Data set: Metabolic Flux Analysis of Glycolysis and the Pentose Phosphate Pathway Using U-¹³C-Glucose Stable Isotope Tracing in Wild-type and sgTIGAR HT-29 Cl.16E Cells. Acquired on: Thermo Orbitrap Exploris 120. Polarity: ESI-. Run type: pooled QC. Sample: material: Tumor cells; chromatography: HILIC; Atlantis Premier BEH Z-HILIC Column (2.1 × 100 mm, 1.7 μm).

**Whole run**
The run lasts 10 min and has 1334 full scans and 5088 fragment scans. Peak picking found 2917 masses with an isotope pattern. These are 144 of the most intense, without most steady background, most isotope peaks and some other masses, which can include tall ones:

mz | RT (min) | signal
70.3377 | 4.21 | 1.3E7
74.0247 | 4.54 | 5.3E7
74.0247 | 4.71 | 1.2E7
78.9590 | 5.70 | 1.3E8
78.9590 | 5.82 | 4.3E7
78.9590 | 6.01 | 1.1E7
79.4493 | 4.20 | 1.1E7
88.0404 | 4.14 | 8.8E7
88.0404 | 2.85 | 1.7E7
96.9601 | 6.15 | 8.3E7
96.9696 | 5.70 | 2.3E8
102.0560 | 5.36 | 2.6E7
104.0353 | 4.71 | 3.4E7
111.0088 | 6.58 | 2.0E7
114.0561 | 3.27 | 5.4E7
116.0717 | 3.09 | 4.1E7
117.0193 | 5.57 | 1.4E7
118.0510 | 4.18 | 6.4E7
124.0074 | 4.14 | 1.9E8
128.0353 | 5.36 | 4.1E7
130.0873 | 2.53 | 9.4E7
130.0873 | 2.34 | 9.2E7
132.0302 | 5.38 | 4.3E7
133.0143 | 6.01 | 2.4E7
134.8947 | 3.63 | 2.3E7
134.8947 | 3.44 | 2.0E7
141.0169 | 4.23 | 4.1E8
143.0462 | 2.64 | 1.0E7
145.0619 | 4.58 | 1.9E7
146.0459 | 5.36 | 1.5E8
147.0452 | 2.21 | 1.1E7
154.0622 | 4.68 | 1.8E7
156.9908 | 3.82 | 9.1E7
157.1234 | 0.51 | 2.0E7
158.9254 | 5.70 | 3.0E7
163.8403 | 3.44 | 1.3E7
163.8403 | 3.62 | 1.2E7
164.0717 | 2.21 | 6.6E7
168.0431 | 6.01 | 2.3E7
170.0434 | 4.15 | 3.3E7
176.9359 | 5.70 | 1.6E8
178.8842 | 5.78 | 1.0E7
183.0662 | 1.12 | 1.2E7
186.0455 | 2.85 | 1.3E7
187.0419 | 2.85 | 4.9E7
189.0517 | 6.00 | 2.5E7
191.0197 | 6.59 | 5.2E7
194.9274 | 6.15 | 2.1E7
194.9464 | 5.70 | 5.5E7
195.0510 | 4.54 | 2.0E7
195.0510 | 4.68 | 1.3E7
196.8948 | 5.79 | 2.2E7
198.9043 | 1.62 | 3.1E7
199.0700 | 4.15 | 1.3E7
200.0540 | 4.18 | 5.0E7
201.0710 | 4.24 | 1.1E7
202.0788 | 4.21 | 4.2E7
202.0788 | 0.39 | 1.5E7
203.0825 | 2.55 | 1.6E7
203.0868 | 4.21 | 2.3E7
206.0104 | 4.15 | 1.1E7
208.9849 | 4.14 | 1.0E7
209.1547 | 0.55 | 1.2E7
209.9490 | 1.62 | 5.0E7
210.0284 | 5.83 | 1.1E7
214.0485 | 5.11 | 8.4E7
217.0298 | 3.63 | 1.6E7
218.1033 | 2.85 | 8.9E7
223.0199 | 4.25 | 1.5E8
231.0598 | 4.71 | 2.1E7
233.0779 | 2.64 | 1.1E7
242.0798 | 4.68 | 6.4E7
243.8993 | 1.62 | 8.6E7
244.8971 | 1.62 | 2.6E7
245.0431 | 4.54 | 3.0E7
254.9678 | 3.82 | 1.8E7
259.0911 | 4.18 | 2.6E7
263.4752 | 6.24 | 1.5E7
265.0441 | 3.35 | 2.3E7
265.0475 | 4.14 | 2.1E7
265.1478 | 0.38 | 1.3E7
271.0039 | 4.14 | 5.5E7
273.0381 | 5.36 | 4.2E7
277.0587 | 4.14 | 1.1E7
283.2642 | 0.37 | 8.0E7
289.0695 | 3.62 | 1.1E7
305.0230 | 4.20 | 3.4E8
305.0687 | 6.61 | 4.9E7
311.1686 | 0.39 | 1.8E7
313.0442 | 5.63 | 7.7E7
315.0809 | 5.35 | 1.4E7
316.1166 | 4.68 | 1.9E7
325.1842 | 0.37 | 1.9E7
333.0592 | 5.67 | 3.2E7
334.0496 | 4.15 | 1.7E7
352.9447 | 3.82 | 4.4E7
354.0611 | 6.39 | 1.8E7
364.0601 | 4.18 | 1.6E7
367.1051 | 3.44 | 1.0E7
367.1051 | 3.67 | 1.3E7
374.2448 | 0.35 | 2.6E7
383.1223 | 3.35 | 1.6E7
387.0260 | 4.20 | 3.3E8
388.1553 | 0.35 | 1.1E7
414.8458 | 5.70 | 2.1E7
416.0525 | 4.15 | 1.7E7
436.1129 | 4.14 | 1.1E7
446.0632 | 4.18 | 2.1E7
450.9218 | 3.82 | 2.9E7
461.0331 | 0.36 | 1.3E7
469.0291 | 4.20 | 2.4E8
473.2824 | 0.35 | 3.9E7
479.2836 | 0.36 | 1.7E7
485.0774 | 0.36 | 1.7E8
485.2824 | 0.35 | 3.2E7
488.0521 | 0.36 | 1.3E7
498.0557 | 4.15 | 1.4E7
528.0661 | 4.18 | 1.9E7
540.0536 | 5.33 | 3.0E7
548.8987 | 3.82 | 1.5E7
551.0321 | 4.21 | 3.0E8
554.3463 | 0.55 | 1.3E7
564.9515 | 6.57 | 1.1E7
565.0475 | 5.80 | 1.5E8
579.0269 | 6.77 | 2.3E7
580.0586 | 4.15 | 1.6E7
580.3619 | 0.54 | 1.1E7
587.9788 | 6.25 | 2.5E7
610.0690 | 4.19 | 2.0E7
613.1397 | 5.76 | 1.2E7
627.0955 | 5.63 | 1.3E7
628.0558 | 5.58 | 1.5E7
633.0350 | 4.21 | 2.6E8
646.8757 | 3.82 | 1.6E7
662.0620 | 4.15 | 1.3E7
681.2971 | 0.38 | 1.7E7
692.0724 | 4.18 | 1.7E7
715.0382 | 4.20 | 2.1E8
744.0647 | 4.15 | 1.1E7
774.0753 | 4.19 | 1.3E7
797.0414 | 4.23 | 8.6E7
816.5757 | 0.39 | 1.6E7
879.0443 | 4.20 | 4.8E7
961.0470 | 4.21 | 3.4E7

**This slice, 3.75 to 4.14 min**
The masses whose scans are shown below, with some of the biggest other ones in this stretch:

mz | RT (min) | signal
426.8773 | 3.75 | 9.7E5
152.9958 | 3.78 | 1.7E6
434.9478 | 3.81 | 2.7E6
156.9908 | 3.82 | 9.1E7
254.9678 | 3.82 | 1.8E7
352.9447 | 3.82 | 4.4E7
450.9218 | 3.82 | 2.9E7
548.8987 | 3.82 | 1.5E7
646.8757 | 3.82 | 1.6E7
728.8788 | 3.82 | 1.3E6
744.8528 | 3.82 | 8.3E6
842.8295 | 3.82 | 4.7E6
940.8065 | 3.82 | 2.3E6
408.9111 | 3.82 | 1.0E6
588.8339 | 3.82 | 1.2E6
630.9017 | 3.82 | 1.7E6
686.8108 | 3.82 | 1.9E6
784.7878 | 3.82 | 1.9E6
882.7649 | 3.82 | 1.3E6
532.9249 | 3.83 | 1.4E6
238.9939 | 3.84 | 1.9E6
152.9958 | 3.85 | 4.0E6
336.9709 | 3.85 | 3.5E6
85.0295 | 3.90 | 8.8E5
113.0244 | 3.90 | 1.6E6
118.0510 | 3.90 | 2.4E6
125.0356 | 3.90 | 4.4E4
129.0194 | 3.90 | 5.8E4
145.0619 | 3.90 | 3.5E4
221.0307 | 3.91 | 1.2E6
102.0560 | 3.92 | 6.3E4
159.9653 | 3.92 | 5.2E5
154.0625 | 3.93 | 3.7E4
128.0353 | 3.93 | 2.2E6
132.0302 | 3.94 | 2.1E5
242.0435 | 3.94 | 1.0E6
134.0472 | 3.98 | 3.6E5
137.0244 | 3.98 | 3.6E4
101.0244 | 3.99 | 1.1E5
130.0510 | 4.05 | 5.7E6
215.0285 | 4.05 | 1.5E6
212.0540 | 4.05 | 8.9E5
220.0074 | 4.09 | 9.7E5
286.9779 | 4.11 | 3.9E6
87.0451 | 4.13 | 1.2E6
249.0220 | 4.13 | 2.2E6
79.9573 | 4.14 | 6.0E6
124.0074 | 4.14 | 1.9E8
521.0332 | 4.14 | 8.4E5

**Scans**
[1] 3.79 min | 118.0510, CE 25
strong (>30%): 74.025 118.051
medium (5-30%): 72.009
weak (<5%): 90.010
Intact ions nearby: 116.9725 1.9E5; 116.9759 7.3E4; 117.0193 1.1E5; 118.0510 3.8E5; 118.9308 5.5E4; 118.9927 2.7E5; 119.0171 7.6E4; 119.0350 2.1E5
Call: Likely threonine, CC(O)C(N)C(=O)O (C4H9NO3, [M-H]-). (p = 0.80). Likely class: Carboxylic acids and derivatives.
Peaks: 118.051 = C4H8NO3- precursor; 74.025 = C2H4NO2- glycinate; 72.009 = C2H2NO2- loss of C2H6O
Possible structures for C4H9NO3 [M-H]- (probability): 0.80 threonine, CC(O)C(N)C(=O)O; 0.04 1-amino-1,3-dihydroxybutan-2-one, CC(O)C(=O)C(N)O; 0.16 something else

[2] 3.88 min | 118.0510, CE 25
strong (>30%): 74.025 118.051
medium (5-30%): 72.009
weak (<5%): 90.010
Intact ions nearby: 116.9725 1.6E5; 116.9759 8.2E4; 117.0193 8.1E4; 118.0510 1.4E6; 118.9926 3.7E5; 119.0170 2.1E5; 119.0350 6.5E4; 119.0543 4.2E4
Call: Likely threonine, CC(O)C(N)C(=O)O (C4H9NO3, [M-H]-). (p = 0.80). Likely class: Carboxylic acids and derivatives.
Peaks: 118.051 = C4H8NO3- precursor; 74.025 = C2H4NO2- glycinate; 72.009 = C2H2NO2- loss of C2H6O
Possible structures for C4H9NO3 [M-H]- (probability): 0.80 threonine, CC(O)C(N)C(=O)O; 0.04 1-amino-1,3-dihydroxybutan-2-one, CC(O)C(=O)C(N)O; 0.16 something else

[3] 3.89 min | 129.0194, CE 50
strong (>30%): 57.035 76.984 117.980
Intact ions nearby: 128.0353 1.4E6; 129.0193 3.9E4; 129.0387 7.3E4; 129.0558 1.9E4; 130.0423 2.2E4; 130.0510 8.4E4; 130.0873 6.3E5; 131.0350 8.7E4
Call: Composition C5H5O4-; not identified further. The spectrum may be mixed.

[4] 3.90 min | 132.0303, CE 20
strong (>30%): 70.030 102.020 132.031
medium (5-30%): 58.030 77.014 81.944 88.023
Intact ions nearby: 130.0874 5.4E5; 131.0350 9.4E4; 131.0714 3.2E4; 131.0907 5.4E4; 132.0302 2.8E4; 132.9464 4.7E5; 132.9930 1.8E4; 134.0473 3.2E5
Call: Composition C4H6NO4-; not identified further. (p = 1.00). Likely class: Carboxylic acids and derivatives.
Peaks: 132.031 = C4H6NO4- precursor; 102.020 = C3H4NO3- loss of CH2O; 70.030 = C3H4NO- loss of CH2O3; 58.030 = C2H4NO- loss of C2H2O3

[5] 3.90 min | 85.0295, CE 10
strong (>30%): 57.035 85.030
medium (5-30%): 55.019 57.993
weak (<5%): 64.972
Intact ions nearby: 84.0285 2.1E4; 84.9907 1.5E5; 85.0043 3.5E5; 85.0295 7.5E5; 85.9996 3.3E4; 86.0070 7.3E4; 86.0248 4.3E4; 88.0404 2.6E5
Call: Ion C4H5O2-, likely [M-H]- of C4H6O2; structure open. (p = 0.98).
Peaks: 85.030 = C4H5O2- precursor; 57.035 = C3H5O- loss of CO; 55.019 = C3H3O- loss of CH2O
Possible structures for C4H6O2 [M-H]- (probability): 0.27 Methacrylic acid, C=C(C)C(=O)O; 0.14 Crotonic acid, CC=CC(=O)O; 0.59 something else

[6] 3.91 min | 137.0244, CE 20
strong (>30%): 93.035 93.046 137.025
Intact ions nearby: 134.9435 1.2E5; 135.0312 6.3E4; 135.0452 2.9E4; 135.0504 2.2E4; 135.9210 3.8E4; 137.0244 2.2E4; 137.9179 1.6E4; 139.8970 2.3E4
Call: Ion C7H5O3-, likely [M-H]- of C7H6O3; structure open. (p = 0.97).
Peaks: 137.025 = C7H5O3- precursor; 93.035 = C6H5O- loss of CO2

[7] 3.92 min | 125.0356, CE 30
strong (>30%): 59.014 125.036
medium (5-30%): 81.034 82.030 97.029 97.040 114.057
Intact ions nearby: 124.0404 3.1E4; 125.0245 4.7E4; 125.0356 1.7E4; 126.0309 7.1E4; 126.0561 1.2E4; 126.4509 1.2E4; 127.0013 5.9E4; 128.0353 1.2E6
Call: Composition C5H5N2O2-; not identified further. (p = 0.96).
Peaks: 125.036 = C5H5N2O2- precursor; 97.040 = C4H5N2O- loss of CO; 82.030 = C4H4NO- loss of HNCO; 59.014 = C2H3O2- loss of C3H2N2

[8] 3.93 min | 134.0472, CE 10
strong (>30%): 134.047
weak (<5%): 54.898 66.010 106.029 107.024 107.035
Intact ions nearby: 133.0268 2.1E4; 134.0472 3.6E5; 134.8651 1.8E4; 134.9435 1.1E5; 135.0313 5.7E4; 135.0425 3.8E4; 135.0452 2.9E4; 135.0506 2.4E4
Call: Composition C5H4N5-; not identified further. (p = 1.00).
Peaks: 134.047 = C5H4N5- precursor; 106.029 = C4H2N4-•

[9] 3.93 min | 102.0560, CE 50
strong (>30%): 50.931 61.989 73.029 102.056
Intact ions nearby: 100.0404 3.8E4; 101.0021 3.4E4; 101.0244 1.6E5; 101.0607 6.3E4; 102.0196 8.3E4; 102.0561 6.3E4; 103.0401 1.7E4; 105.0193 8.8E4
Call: Composition C4H8NO2-; not identified further. The spectrum may be mixed.

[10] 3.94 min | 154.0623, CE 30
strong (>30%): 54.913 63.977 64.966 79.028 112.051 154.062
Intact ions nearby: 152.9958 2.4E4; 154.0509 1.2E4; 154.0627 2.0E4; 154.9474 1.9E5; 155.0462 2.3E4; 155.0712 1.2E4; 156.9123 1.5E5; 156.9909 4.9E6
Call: Ion formula probably C6H8N3O2-.

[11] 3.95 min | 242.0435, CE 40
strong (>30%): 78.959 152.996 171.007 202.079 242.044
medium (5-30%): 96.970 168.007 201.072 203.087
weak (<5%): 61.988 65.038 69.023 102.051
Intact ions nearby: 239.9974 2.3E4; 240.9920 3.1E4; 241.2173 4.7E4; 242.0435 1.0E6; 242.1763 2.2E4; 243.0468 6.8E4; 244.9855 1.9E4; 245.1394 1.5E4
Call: Composition C6H13NO7P-; not identified further. (p = 0.98). Likely class: Glycerophospholipids.
Peaks: 242.044 = C6H13NO7P- precursor; 171.007 = C3H8O6P- loss of C3H5NO; 168.007 = C3H7NO5P- loss of C3H6O2; 152.996 = C3H6O5P- loss of C3H7NO2; 96.970 = H2O4P-; 78.959 = O3P-

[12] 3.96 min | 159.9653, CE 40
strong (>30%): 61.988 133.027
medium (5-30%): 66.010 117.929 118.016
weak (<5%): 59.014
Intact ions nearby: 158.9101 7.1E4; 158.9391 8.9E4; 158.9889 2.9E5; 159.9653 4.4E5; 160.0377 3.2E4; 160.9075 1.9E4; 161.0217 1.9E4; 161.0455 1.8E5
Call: Probably not a sample metabolite as such: salt cluster ion, C2H3NO5K-. This scan alone may not settle the call. (p = 0.95)

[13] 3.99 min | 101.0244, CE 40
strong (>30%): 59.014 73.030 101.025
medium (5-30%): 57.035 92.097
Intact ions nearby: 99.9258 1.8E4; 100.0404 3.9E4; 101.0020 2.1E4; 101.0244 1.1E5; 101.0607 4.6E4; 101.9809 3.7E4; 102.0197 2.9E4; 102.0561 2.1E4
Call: Composition C4H5O3-; not identified further. (p = 1.00).
Peaks: 101.025 = C4H5O3- precursor; 73.030 = C3H5O2- loss of CO; 59.014 = C2H3O2- loss of C2H2O; 57.035 = C3H5O- loss of CO2

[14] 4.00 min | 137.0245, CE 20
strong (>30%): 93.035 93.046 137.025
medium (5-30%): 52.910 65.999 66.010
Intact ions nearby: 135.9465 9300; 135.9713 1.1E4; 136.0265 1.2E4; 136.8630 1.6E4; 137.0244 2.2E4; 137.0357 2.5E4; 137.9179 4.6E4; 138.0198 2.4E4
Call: Ion C7H5O3-, likely [M-H]- of C7H6O3; structure open. The spectrum may be mixed.

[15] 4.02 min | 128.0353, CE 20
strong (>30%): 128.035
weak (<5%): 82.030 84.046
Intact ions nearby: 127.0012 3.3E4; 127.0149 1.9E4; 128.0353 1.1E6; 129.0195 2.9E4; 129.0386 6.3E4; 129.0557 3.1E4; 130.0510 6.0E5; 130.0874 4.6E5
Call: Composition C5H6NO3-; not identified further. (p = 1.00). Likely class: Carboxylic acids and derivatives.
Peaks: 128.035 = C5H6NO3- precursor; 84.046 = C4H6NO- loss of CO2; 82.030 = C4H4NO- loss of CH2O2

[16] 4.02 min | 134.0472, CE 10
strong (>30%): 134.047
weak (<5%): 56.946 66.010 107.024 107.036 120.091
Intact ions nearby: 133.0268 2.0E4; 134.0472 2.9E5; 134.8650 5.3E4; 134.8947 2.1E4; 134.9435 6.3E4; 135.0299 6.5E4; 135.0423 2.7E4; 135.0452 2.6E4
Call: Composition C5H4N5-; not identified further. (p = 1.00).
Peaks: 134.047 = C5H4N5- precursor; 107.036 = C4H3N4- loss of HCN

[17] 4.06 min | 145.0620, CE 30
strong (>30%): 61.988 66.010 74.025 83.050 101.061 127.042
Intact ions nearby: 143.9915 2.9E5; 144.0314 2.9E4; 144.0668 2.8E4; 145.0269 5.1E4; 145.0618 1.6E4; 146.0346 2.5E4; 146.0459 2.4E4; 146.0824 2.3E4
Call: Composition C5H9N2O3-; not identified further. The spectrum may be mixed.

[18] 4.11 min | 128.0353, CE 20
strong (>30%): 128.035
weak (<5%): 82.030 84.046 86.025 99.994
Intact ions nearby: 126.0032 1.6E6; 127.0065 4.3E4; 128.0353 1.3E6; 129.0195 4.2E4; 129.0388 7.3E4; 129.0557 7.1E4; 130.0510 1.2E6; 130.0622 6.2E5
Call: Composition C5H6NO3-; not identified further. (p = 1.00).
Peaks: 128.035 = C5H6NO3- precursor; 86.025 = C3H4NO2- loss of C2H2O; 84.046 = C4H6NO- loss of CO2; 82.030 = C4H4NO- loss of CH2O2

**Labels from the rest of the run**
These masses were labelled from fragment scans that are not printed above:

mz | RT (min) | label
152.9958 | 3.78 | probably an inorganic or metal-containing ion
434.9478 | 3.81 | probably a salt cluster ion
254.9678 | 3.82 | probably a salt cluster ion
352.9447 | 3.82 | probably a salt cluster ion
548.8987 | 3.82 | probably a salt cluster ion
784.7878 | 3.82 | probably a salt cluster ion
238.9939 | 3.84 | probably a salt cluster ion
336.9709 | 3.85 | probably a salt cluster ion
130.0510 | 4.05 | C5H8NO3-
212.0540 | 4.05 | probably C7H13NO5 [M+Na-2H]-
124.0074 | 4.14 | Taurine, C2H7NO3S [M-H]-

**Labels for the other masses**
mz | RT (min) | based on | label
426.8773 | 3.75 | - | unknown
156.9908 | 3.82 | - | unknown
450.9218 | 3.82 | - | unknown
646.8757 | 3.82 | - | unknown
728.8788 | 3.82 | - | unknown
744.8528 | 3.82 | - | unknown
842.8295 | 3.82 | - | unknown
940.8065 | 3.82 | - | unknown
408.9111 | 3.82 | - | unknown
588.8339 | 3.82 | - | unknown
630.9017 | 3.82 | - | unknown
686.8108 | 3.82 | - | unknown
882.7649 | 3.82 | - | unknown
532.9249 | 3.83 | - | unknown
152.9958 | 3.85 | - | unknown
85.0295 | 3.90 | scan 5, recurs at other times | probably C4H6O2 [M-H]- (perhaps background, or a peak's tail)
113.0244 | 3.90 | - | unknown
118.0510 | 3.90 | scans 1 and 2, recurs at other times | likely threonine, C4H9NO3 [M-H]- (perhaps background, or a peak's tail)
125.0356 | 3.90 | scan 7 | C5H5N2O2-
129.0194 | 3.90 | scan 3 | probably C5H5O4- (the spectrum may be mixed)
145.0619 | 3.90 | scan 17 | probably C5H9N2O3- (the spectrum may be mixed)
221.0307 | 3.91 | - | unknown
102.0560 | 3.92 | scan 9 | probably C4H8NO2- (the spectrum may be mixed)
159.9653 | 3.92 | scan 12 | probably a salt cluster ion
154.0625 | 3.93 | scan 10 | tentatively C6H8N3O2-
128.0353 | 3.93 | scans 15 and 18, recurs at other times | C5H6NO3- (perhaps background, or a peak's tail)
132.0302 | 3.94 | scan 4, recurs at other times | C4H6NO4- (perhaps background, or a peak's tail)
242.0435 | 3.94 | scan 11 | C6H13NO7P-
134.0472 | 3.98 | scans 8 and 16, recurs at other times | C5H4N5- (perhaps background, or a peak's tail)
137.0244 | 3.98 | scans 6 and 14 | probably C7H6O3 [M-H]-
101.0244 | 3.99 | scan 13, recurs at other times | C4H5O3- (perhaps background, or a peak's tail)
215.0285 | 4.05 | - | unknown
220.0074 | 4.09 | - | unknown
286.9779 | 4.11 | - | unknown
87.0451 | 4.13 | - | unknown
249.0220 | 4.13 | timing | probably [2M-H]- of the molecule that gives 124.0074 (Taurine)
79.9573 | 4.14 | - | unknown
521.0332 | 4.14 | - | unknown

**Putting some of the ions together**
- At 4.14 min, 2 masses probably come from one molecule, Taurine (C2H7NO3S): 124.0074 [M-H]- and 249.0220 [2M-H]-.